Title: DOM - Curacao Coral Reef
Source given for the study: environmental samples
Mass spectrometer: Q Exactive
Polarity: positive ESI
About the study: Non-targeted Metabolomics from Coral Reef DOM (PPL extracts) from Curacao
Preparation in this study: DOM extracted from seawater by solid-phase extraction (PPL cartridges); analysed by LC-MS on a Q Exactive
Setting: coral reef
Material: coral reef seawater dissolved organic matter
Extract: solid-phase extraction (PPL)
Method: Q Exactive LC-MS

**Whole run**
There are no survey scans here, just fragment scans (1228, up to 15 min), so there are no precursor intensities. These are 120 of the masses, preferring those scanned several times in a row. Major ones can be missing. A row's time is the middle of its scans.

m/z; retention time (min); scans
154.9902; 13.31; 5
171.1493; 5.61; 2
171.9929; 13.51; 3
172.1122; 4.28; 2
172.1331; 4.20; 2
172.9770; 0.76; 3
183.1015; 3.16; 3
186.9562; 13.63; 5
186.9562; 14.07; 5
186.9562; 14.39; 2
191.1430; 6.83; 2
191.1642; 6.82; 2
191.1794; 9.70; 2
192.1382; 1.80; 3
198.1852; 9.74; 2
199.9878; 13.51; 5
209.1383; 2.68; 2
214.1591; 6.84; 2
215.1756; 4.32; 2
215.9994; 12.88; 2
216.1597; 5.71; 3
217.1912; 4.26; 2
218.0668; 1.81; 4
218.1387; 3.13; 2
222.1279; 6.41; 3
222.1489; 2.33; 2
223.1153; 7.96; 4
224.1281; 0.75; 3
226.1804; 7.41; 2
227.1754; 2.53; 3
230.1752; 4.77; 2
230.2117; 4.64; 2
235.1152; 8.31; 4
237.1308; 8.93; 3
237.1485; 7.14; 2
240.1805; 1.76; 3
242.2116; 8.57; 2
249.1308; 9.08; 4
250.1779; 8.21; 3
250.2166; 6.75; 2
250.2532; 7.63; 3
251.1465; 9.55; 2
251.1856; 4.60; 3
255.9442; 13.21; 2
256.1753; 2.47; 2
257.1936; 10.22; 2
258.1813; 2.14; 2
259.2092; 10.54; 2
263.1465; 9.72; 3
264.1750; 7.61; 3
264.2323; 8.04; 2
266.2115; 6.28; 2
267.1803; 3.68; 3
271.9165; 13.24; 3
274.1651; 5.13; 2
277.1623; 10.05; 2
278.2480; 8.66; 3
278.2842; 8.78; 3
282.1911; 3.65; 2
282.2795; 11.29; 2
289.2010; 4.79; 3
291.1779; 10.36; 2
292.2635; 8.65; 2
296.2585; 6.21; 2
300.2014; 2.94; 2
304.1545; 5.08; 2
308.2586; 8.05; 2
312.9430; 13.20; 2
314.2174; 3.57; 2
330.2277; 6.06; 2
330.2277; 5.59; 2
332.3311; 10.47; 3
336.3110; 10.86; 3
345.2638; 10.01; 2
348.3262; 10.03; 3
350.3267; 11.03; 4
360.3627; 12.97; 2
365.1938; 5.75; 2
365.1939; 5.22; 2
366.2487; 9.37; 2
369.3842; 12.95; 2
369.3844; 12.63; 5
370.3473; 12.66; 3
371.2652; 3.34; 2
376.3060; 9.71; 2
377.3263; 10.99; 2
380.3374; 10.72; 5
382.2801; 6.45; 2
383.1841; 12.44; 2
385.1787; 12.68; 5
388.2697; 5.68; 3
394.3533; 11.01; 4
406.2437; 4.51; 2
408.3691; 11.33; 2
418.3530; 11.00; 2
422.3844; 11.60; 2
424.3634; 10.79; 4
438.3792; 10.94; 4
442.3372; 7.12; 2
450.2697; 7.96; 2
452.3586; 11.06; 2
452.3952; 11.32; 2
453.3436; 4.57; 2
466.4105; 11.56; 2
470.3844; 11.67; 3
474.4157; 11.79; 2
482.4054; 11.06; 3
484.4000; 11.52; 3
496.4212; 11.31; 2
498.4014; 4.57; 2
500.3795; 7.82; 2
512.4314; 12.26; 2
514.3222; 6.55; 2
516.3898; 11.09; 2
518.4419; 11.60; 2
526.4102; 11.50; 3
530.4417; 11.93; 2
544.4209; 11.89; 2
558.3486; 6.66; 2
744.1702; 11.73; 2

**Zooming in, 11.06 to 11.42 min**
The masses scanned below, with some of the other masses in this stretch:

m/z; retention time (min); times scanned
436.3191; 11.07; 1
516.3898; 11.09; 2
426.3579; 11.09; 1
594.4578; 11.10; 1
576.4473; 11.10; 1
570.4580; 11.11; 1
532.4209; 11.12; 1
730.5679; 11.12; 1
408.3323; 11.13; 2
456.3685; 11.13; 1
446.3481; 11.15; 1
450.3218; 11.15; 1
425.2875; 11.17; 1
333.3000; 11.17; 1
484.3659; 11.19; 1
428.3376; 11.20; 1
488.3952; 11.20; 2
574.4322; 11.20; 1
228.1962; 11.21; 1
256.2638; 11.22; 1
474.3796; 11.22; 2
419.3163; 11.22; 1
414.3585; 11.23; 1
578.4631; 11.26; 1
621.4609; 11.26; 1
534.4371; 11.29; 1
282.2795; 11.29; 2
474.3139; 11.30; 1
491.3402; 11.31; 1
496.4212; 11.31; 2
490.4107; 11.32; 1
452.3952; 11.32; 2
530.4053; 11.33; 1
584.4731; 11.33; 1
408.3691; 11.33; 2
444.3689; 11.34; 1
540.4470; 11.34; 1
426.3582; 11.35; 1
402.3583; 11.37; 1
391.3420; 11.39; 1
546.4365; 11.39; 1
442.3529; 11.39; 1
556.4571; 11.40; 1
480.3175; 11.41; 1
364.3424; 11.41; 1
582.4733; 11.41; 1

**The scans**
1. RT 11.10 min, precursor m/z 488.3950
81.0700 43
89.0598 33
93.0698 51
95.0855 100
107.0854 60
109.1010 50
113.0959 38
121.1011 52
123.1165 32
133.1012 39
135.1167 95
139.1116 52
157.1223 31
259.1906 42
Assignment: Best ion formula, uncertain: C27H54NO6+. Confidence 0.59.
Fragment ions: m/z 259.1906 C14H27O4+; m/z 157.1223 C9H17O2+; m/z 139.1116 C9H15O+; m/z 135.1167 C10H15+; m/z 133.1012 C10H13+; m/z 123.1165 C9H15+; m/z 121.1011 C9H13+; m/z 113.0959 C7H13O+; m/z 109.1010 C8H13+; m/z 107.0854 C8H11+; m/z 95.0855 C7H11+; m/z 93.0698 C7H9+; m/z 81.0700 C6H9+

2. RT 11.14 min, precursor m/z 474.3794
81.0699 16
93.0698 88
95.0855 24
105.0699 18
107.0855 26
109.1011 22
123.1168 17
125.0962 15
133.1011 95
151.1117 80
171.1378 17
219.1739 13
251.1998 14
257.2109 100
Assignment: Best ion formula, uncertain: C26H52NO6+. Confidence 0.54.
Fragment ions: m/z 257.2109 C15H29O3+; m/z 251.1998 C16H27O2+; m/z 219.1739 C15H23O+; m/z 171.1378 C10H19O2+; m/z 151.1117 C10H15O+; m/z 133.1011 C10H13+; m/z 125.0962 C8H13O+; m/z 123.1168 C9H15+; m/z 109.1011 C8H13+; m/z 107.0855 C8H11+; m/z 105.0699 C8H9+; m/z 95.0855 C7H11+; m/z 93.0698 C7H9+; m/z 81.0699 C6H9+

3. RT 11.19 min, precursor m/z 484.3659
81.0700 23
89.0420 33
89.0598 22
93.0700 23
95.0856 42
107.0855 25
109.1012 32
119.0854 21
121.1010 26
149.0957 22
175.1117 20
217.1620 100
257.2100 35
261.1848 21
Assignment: Fragments with one fitting formula: 149.0957 C10H13O+, 121.1010 C9H13+, 119.0854 C9H11+, 109.1012 C8H13+, 107.0855 C8H11+, 95.0856 C7H11+, 93.0700 C7H9+, 89.0598 C4H9O2+, 81.0700 C6H9+. Often a marker: 89.0598 (polyethylene glycol unit); isomers are possible.

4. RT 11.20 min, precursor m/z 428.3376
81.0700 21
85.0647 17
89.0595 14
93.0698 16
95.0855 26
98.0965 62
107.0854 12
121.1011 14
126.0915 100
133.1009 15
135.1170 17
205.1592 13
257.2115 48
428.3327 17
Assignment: Best ion formula, uncertain: C24H46NO5+. Confidence 0.57.
Fragment ions: m/z 428.3327 C24H46NO5+ precursor; m/z 257.2115 C15H29O3+; m/z 205.1592 C14H21O+; m/z 135.1170 C10H15+; m/z 133.1009 C10H13+; m/z 126.0915 C7H12NO+; m/z 121.1011 C9H13+; m/z 107.0854 C8H11+; m/z 98.0965 C6H12N+; m/z 95.0855 C7H11+; m/z 93.0698 C7H9+; m/z 85.0647 C5H9O+; m/z 81.0700 C6H9+

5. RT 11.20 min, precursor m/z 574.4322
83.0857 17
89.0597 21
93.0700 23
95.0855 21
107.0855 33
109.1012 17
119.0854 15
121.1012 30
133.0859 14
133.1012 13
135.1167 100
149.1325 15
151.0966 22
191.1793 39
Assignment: C31H60NO8+; most likely C31H56O8 as [M+NH4]+. No structure assigned. A better scan would help confirm this. Confidence 0.77.
Fragment ions: m/z 191.1793 C14H23+; m/z 151.0966 C6H15O4+; m/z 149.1325 C11H17+; m/z 135.1167 C10H15+; m/z 133.1012 C10H13+; m/z 121.1012 C9H13+; m/z 119.0854 C9H11+; m/z 109.1012 C8H13+; m/z 107.0855 C8H11+; m/z 95.0855 C7H11+; m/z 93.0700 C7H9+; m/z 83.0857 C6H11+

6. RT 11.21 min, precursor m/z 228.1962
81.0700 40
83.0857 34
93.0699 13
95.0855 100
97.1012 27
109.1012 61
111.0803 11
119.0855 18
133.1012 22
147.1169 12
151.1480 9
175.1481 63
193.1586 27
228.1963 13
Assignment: The ion is C13H26NO2+. Confidence 1.00. Likely class: Fatty Acyls.
Fragment ions: m/z 228.1963 C13H26NO2+ precursor; m/z 193.1586 C13H21O+ (H2O + NH3 lost); m/z 175.1481 C13H19+ (2 H2O + NH3 lost); m/z 151.1480 C11H19+ (C2H7NO2 lost); m/z 147.1169 C11H15+; m/z 133.1012 C10H13+; m/z 119.0855 C9H11+; m/z 111.0803 C7H11O+; m/z 109.1012 C8H13+; m/z 97.1012 C7H13+; m/z 95.0855 C7H11+; m/z 93.0699 C7H9+; m/z 83.0857 C6H11+; m/z 81.0700 C6H9+

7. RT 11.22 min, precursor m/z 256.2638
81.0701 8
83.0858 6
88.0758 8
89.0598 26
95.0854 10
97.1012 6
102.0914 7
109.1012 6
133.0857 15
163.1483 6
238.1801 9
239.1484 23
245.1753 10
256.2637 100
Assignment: Best ion formula, uncertain: C16H34NO+.

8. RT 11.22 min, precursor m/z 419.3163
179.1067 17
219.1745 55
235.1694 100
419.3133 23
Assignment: Best ion formula, uncertain: C26H43O4+. Confidence 0.71.
Fragment ions: m/z 419.3133 C26H43O4+ precursor; m/z 235.1694 C15H23O2+; m/z 219.1745 C15H23O+; m/z 179.1067 C11H15O2+

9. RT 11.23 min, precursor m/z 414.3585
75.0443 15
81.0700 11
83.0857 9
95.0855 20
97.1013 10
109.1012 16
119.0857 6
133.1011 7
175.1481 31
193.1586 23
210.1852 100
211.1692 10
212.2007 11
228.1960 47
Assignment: Best ion formula, uncertain: C24H48NO4+. Confidence 0.85.
Fragment ions: m/z 228.1960 C13H26NO2+; m/z 212.2007 C13H26NO+; m/z 211.1692 C13H23O2+; m/z 210.1852 C13H24NO+; m/z 193.1586 C13H21O+; m/z 175.1481 C13H19+; m/z 133.1011 C10H13+; m/z 119.0857 C9H11+; m/z 109.1012 C8H13+; m/z 97.1013 C7H13+; m/z 95.0855 C7H11+; m/z 83.0857 C6H11+; m/z 81.0700 C6H9+; m/z 75.0443 C3H7O2+

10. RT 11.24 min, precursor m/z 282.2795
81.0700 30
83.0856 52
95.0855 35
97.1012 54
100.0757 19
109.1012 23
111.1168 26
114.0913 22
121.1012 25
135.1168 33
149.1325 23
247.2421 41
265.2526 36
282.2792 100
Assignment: Tentatively the lipid FA 18:1 amide (C18H35NO, [M+H]+). Confidence 0.52.
Fragment ions: m/z 282.2792 C18H36NO+ precursor; m/z 265.2526 C18H33O+ (NH3 lost); m/z 247.2421 C18H31+ (H2O + NH3 lost); m/z 149.1325 C11H17+; m/z 135.1168 C10H15+; m/z 121.1012 C9H13+; m/z 114.0913 C6H12NO+; m/z 111.1168 C8H15+; m/z 109.1012 C8H13+; m/z 100.0757 C5H10NO+; m/z 97.1012 C7H13+; m/z 95.0855 C7H11+; m/z 83.0856 C6H11+; m/z 81.0700 C6H9+

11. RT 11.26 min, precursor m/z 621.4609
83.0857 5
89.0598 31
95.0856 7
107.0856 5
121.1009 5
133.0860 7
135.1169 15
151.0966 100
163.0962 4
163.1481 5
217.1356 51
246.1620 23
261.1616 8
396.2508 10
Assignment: Fragments with one fitting formula: 151.0966 C6H15O4+, 135.1169 C10H15+, 133.0860 C6H13O3+, 121.1009 C9H13+, 95.0856 C7H11+, 89.0598 C4H9O2+. Often a marker: 89.0598 (polyethylene glycol unit); isomers are possible.

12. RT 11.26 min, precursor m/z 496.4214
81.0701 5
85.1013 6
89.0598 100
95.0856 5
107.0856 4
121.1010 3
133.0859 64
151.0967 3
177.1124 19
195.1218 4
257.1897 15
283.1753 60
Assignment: C26H58NO7+; most likely C26H54O7 as [M+NH4]+. No structure assigned. Confidence 0.88.
Fragment ions: m/z 283.1753 C12H27O7+; m/z 257.1897 C18H25O+; m/z 195.1218 C8H19O5+; m/z 95.0856 C7H11+; m/z 85.1013 C6H13+; m/z 81.0701 C6H9+

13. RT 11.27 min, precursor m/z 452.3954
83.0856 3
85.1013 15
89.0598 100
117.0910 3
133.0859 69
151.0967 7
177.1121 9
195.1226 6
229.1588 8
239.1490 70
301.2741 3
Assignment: [M+NH4]+ of C24H50O6; probably CCCCCCCCCCCCCCOCCOCCOCCOCCOCCO or a near isomer. Confidence 0.73. Likely class: Organooxygen compounds.
Fragment ions: m/z 239.1490 C10H23O6+; m/z 195.1226 C8H19O5+; m/z 151.0967 C6H15O4+; m/z 85.1013 C6H13+

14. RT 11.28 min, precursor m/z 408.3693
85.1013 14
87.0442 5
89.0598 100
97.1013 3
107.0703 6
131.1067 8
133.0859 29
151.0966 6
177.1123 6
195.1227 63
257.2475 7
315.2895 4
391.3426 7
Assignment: [M+NH4]+ of C22H46O5; a weak lead is 2-[2-[2-(2-tetradecoxyethoxy)ethoxy]ethoxy]ethanol, CCCCCCCCCCCCCCOCCOCCOCCOCCO or something close to it. Confidence 0.63.
Fragment ions: m/z 391.3426 C22H47O5+ (NH3 lost); m/z 315.2895 C19H39O3+; m/z 195.1227 C8H19O5+; m/z 151.0966 C6H15O4+; m/z 131.1067 C7H15O2+; m/z 107.0703 C4H11O3+; m/z 87.0442 C4H7O2+; m/z 85.1013 C6H13+

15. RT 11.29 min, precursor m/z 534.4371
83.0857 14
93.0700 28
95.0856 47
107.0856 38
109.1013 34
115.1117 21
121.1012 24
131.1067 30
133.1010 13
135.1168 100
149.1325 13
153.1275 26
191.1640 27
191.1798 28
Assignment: Ranked ion formulas (unconfirmed): C29H60NO7+, score 0.83. If right, neutral C29H56O7, [M+NH4]+. If C29H60NO7+: fragments: 191.1798 C14H23+, 191.1640 C10H23O3+, 153.1275 C10H17O+, 149.1325 C11H17+, 135.1168 C10H15+, 133.1010 C10H13+, 131.1067 C7H15O2+, 121.1012 C9H13+, 115.1117 C7H15O+, 109.1013 C8H13+, 107.0856 C8H11+, 95.0856 C7H11+, 93.0700 C7H9+, 83.0857 C6H11+.

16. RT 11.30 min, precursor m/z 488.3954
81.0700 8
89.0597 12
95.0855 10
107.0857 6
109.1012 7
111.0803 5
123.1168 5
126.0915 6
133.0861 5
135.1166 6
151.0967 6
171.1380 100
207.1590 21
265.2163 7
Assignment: Best ion formula, uncertain: C27H54NO6+. Confidence 0.72.
Fragment ions: m/z 265.2163 C17H29O2+; m/z 207.1590 C10H23O4+; m/z 171.1380 C10H19O2+; m/z 151.0967 C6H15O4+; m/z 135.1166 C10H15+; m/z 126.0915 C7H12NO+; m/z 123.1168 C9H15+; m/z 111.0803 C7H11O+; m/z 109.1012 C8H13+; m/z 107.0857 C8H11+; m/z 95.0855 C7H11+; m/z 81.0700 C6H9+

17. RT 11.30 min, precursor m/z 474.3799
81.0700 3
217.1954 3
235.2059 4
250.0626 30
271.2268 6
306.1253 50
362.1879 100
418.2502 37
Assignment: Best ion formula, uncertain: C26H52NO6+. A better scan would help confirm this. Some main peaks are unassigned, so the spectrum may be mixed.

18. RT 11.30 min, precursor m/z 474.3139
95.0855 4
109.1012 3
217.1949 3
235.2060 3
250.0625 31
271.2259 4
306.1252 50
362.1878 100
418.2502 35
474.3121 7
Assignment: Best ion formula, uncertain: C28H45NO3P+. Confidence 0.72.
Fragment ions: m/z 474.3121 C28H45NO3P+ precursor; m/z 418.2502 C24H37NO3P+ (C4H8 lost); m/z 362.1878 C20H29NO3P+; m/z 306.1252 C16H21NO3P+; m/z 250.0625 C12H13NO3P+; m/z 95.0855 C7H11+
Chance of each structure for C28H44NO3P [M+H]+: CC(C)(C)c1ccc(OP(N)(=O)Oc2ccc(C(C)(C)C)cc2C(C)(C)C)c(C(C)(C)C)c1 (in silico) (18%); not listed (82%)

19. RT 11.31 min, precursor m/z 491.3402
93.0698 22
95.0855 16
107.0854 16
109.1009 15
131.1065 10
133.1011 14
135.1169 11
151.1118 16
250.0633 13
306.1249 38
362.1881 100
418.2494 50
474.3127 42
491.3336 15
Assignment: Best ion formula, uncertain: C28H48N2O3P+. This ion alone may not settle the call. Confidence 0.69.
Fragment ions: m/z 474.3127 C28H45NO3P+ (NH3 lost); m/z 418.2494 C24H37NO3P+ (C4H11N lost); m/z 362.1881 C20H29NO3P+; m/z 306.1249 C16H21NO3P+; m/z 250.0633 C12H13NO3P+; m/z 135.1169 C10H15+; m/z 133.1011 C10H13+; m/z 109.1009 C8H13+; m/z 107.0854 C8H11+; m/z 95.0855 C7H11+; m/z 93.0698 C7H9+

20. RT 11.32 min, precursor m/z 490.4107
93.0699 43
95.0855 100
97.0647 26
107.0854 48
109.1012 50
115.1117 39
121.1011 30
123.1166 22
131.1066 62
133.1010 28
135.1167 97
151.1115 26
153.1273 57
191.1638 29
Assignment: Best ion formula, uncertain: C27H56NO6+. Confidence 0.57.
Fragment ions: m/z 191.1638 C10H23O3+; m/z 153.1273 C10H17O+; m/z 151.1115 C10H15O+; m/z 135.1167 C10H15+; m/z 133.1010 C10H13+; m/z 131.1066 C7H15O2+; m/z 123.1166 C9H15+; m/z 121.1011 C9H13+; m/z 115.1117 C7H15O+; m/z 109.1012 C8H13+; m/z 107.0854 C8H11+; m/z 97.0647 C6H9O+; m/z 95.0855 C7H11+; m/z 93.0699 C7H9+

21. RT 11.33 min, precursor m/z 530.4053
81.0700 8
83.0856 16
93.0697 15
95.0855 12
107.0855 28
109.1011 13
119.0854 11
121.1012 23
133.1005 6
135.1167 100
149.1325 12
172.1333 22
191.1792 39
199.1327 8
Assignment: Best ion formula, uncertain: C29H56NO7+. Confidence 0.58.
Fragment ions: m/z 199.1327 C11H19O3+; m/z 191.1792 C14H23+; m/z 172.1333 C9H18NO2+; m/z 149.1325 C11H17+; m/z 135.1167 C10H15+; m/z 133.1005 C10H13+; m/z 121.1012 C9H13+; m/z 119.0854 C9H11+; m/z 109.1011 C8H13+; m/z 107.0855 C8H11+; m/z 95.0855 C7H11+; m/z 93.0697 C7H9+; m/z 83.0856 C6H11+; m/z 81.0700 C6H9+

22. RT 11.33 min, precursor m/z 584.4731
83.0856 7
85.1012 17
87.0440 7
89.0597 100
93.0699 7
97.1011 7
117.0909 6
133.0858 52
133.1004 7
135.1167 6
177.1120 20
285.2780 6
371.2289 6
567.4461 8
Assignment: [M+NH4]+ of C30H62O9; a weak lead is CCCCCCCCCCCCCCOCCOCCOCCOCCOCCOCCOCCOCCO or something close to it. Confidence 0.62.
Fragment ions: m/z 567.4461 C30H63O9+ (NH3 lost); m/z 285.2780 C18H37O2+; m/z 177.1120 C8H17O4+; m/z 135.1167 C10H15+; m/z 133.1004 C10H13+; m/z 133.0858 C6H13O3+; m/z 117.0909 C6H13O2+; m/z 97.1011 C7H13+; m/z 93.0699 C7H9+; m/z 89.0597 C4H9O2+; m/z 87.0440 C4H7O2+; m/z 85.1012 C6H13+; m/z 83.0856 C6H11+

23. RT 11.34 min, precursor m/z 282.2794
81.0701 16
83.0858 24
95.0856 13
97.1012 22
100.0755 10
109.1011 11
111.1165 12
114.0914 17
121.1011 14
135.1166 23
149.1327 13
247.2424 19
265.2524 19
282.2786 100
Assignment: Tentatively the lipid FA 18:1 amide (C18H35NO, [M+H]+). Confidence 0.51.
Fragment ions: m/z 282.2786 C18H36NO+ precursor; m/z 265.2524 C18H33O+ (NH3 lost); m/z 247.2424 C18H31+ (H2O + NH3 lost); m/z 149.1327 C11H17+; m/z 135.1166 C10H15+; m/z 121.1011 C9H13+; m/z 114.0914 C6H12NO+; m/z 111.1165 C8H15+; m/z 109.1011 C8H13+; m/z 100.0755 C5H10NO+; m/z 97.1012 C7H13+; m/z 95.0856 C7H11+; m/z 83.0858 C6H11+; m/z 81.0701 C6H9+

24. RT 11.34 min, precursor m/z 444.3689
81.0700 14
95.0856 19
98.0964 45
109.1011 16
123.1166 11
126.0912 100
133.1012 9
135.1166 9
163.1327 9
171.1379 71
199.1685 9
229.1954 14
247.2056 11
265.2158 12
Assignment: Best ion formula, uncertain: C25H50NO5+. A better scan would help confirm this. Confidence 0.66.
Fragment ions: m/z 229.1954 C17H25+; m/z 199.1685 C12H23O2+; m/z 171.1379 C10H19O2+; m/z 163.1327 C8H19O3+; m/z 135.1166 C10H15+; m/z 133.1012 C10H13+; m/z 123.1166 C9H15+; m/z 109.1011 C8H13+; m/z 95.0856 C7H11+; m/z 81.0700 C6H9+

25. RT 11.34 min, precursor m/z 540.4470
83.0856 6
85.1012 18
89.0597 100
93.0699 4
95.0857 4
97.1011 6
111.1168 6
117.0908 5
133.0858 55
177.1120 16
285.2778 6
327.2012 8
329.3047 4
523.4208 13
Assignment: [M+NH4]+ of C28H58O8; a weak lead is CCCCCCCCCCCCCCOCCOCCOCCOCCOCCOCCOCCO or something close to it. Confidence 0.51.
Fragment ions: m/z 523.4208 C28H59O8+ (NH3 lost); m/z 327.2012 C14H31O8+; m/z 285.2778 C18H37O2+; m/z 117.0908 C6H13O2+; m/z 111.1168 C8H15+; m/z 97.1011 C7H13+; m/z 95.0857 C7H11+; m/z 93.0699 C7H9+; m/z 85.1012 C6H13+; m/z 83.0856 C6H11+

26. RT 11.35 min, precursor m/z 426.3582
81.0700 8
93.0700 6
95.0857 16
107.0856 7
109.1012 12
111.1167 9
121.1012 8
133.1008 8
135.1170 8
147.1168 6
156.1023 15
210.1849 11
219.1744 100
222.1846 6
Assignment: Best ion formula, uncertain: C25H48NO4+. Confidence 0.65.
Fragment ions: m/z 222.1846 C14H24NO+; m/z 219.1744 C15H23O+; m/z 210.1849 C13H24NO+; m/z 156.1023 C8H14NO2+; m/z 147.1168 C11H15+; m/z 135.1170 C10H15+; m/z 133.1008 C10H13+; m/z 121.1012 C9H13+; m/z 111.1167 C8H15+; m/z 109.1012 C8H13+; m/z 107.0856 C8H11+; m/z 95.0857 C7H11+; m/z 93.0700 C7H9+; m/z 81.0700 C6H9+

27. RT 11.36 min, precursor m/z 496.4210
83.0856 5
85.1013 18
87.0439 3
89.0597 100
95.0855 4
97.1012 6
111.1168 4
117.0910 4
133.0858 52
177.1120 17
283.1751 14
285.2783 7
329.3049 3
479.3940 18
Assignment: [M+NH4]+ of C26H54O7; a weak lead is 3,6,9,12,15,18-Hexaoxadotriacontan-1-ol, CCCCCCCCCCCCCCOCCOCCOCCOCCOCCOCCO or something close to it. Confidence 0.59.
Fragment ions: m/z 479.3940 C26H55O7+ (NH3 lost); m/z 283.1751 C12H27O7+; m/z 97.1012 C7H13+; m/z 85.1013 C6H13+; m/z 83.0856 C6H11+

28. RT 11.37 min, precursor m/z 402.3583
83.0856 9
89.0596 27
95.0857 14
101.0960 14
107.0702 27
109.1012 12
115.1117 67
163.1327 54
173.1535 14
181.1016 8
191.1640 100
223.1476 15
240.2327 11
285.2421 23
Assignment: Best ion formula, uncertain: C23H48NO4+. Confidence 0.80.
Fragment ions: m/z 285.2421 C17H33O3+; m/z 240.2327 C15H30NO+; m/z 191.1640 C10H23O3+; m/z 173.1535 C10H21O2+; m/z 163.1327 C8H19O3+; m/z 115.1117 C7H15O+; m/z 109.1012 C8H13+; m/z 107.0702 C4H11O3+; m/z 101.0960 C6H13O+; m/z 95.0857 C7H11+; m/z 83.0856 C6H11+

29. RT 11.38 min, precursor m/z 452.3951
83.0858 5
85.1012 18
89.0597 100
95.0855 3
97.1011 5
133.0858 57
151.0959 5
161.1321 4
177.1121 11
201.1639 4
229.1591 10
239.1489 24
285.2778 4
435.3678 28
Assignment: [M+NH4]+ of C24H50O6; a weak lead is CCCCCCCCCCCCCCOCCOCCOCCOCCOCCO or something close to it. Confidence 0.53.
Fragment ions: m/z 435.3678 C24H51O6+ (NH3 lost); m/z 239.1489 C10H23O6+; m/z 201.1639 C15H21+; m/z 151.0959 C6H15O4+; m/z 97.1011 C7H13+; m/z 85.1012 C6H13+; m/z 83.0858 C6H11+

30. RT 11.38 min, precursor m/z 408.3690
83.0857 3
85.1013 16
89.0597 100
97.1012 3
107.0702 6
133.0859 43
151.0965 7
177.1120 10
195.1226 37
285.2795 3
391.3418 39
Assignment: [M+NH4]+ of C22H46O5; a weak lead is 2-[2-[2-(2-tetradecoxyethoxy)ethoxy]ethoxy]ethanol, CCCCCCCCCCCCCCOCCOCCOCCOCCO or something close to it. Confidence 0.69.
Fragment ions: m/z 391.3418 C22H47O5+ (NH3 lost); m/z 195.1226 C8H19O5+; m/z 151.0965 C6H15O4+; m/z 107.0702 C4H11O3+; m/z 85.1013 C6H13+

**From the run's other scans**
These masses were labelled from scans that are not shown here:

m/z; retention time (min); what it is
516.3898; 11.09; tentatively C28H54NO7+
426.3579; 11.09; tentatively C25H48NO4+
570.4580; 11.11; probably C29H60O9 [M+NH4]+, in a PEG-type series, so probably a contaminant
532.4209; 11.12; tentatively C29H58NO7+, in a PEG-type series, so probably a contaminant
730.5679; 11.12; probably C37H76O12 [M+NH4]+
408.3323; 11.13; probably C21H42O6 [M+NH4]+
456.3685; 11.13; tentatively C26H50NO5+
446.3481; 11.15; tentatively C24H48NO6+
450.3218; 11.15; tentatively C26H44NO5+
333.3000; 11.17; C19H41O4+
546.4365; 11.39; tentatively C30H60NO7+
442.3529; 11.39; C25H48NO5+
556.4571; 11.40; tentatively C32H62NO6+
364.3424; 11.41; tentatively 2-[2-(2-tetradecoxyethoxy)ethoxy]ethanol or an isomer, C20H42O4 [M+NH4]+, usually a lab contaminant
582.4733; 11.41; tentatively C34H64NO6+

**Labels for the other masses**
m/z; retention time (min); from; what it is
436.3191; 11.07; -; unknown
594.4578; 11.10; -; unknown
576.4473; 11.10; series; probably an ethoxylated polymer, one of a series 44.026 Da apart in neutral mass
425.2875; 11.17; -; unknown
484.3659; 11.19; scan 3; unknown
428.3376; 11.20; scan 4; tentatively C24H46NO5+
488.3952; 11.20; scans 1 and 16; tentatively C27H54NO6+, in a PEG-type series, so probably a contaminant
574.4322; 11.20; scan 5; probably C31H56O8 [M+NH4]+
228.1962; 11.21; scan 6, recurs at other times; C13H26NO2+ (perhaps background, or a peak's tail)
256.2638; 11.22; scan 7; tentatively C16H34NO+
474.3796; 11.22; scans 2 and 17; tentatively C26H52NO6+
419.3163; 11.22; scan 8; tentatively C26H43O4+
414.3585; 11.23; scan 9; tentatively C24H48NO4+
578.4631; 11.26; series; probably an ethoxylated polymer, one of a series 44.026 Da apart in neutral mass
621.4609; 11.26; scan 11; unknown
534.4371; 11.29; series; probably an ethoxylated polymer, one of a series 44.026 Da apart in neutral mass
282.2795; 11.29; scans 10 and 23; tentatively FA 18:1 amide, C18H35NO [M+H]+, usually a lab contaminant
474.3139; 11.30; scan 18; tentatively C28H45NO3P+
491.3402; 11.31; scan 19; tentatively C28H48N2O3P+
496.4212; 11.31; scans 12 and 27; tentatively 3,6,9,12,15,18-Hexaoxadotriacontan-1-ol or an isomer, C26H54O7 [M+NH4]+, usually a lab contaminant
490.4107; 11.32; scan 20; tentatively C27H56NO6+, in a PEG-type series, so probably a contaminant
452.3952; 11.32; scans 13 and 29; likely CCCCCCCCCCCCCCOCCOCCOCCOCCOCCO or an isomer, C24H50O6 [M+NH4]+, usually a lab contaminant
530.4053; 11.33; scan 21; tentatively C29H56NO7+
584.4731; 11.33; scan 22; tentatively CCCCCCCCCCCCCCOCCOCCOCCOCCOCCOCCOCCOCCO or an isomer, C30H62O9 [M+NH4]+, usually a lab contaminant
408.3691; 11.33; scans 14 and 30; tentatively 2-[2-[2-(2-tetradecoxyethoxy)ethoxy]ethoxy]ethanol or an isomer, C22H46O5 [M+NH4]+, usually a lab contaminant
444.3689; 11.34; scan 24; tentatively C25H50NO5+, in a PEG-type series, so probably a contaminant
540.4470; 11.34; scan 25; tentatively CCCCCCCCCCCCCCOCCOCCOCCOCCOCCOCCOCCO or an isomer, C28H58O8 [M+NH4]+, usually a lab contaminant
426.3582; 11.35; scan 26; tentatively C25H48NO4+
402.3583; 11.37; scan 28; tentatively C23H48NO4+, in a PEG-type series, so probably a contaminant
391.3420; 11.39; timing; probably [M+H]+ of the molecule that gives 408.3691 (C22H46O5), usually a lab contaminant
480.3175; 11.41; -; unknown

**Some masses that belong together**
- At 11.33 min, 2 masses probably come from one molecule, tentatively 2-[2-[2-(2-tetradecoxyethoxy)ethoxy]ethoxy]ethanol or an isomer (C22H46O5), usually a lab contaminant: 408.3691 [M+NH4]+ and 391.3420 [M+H]+.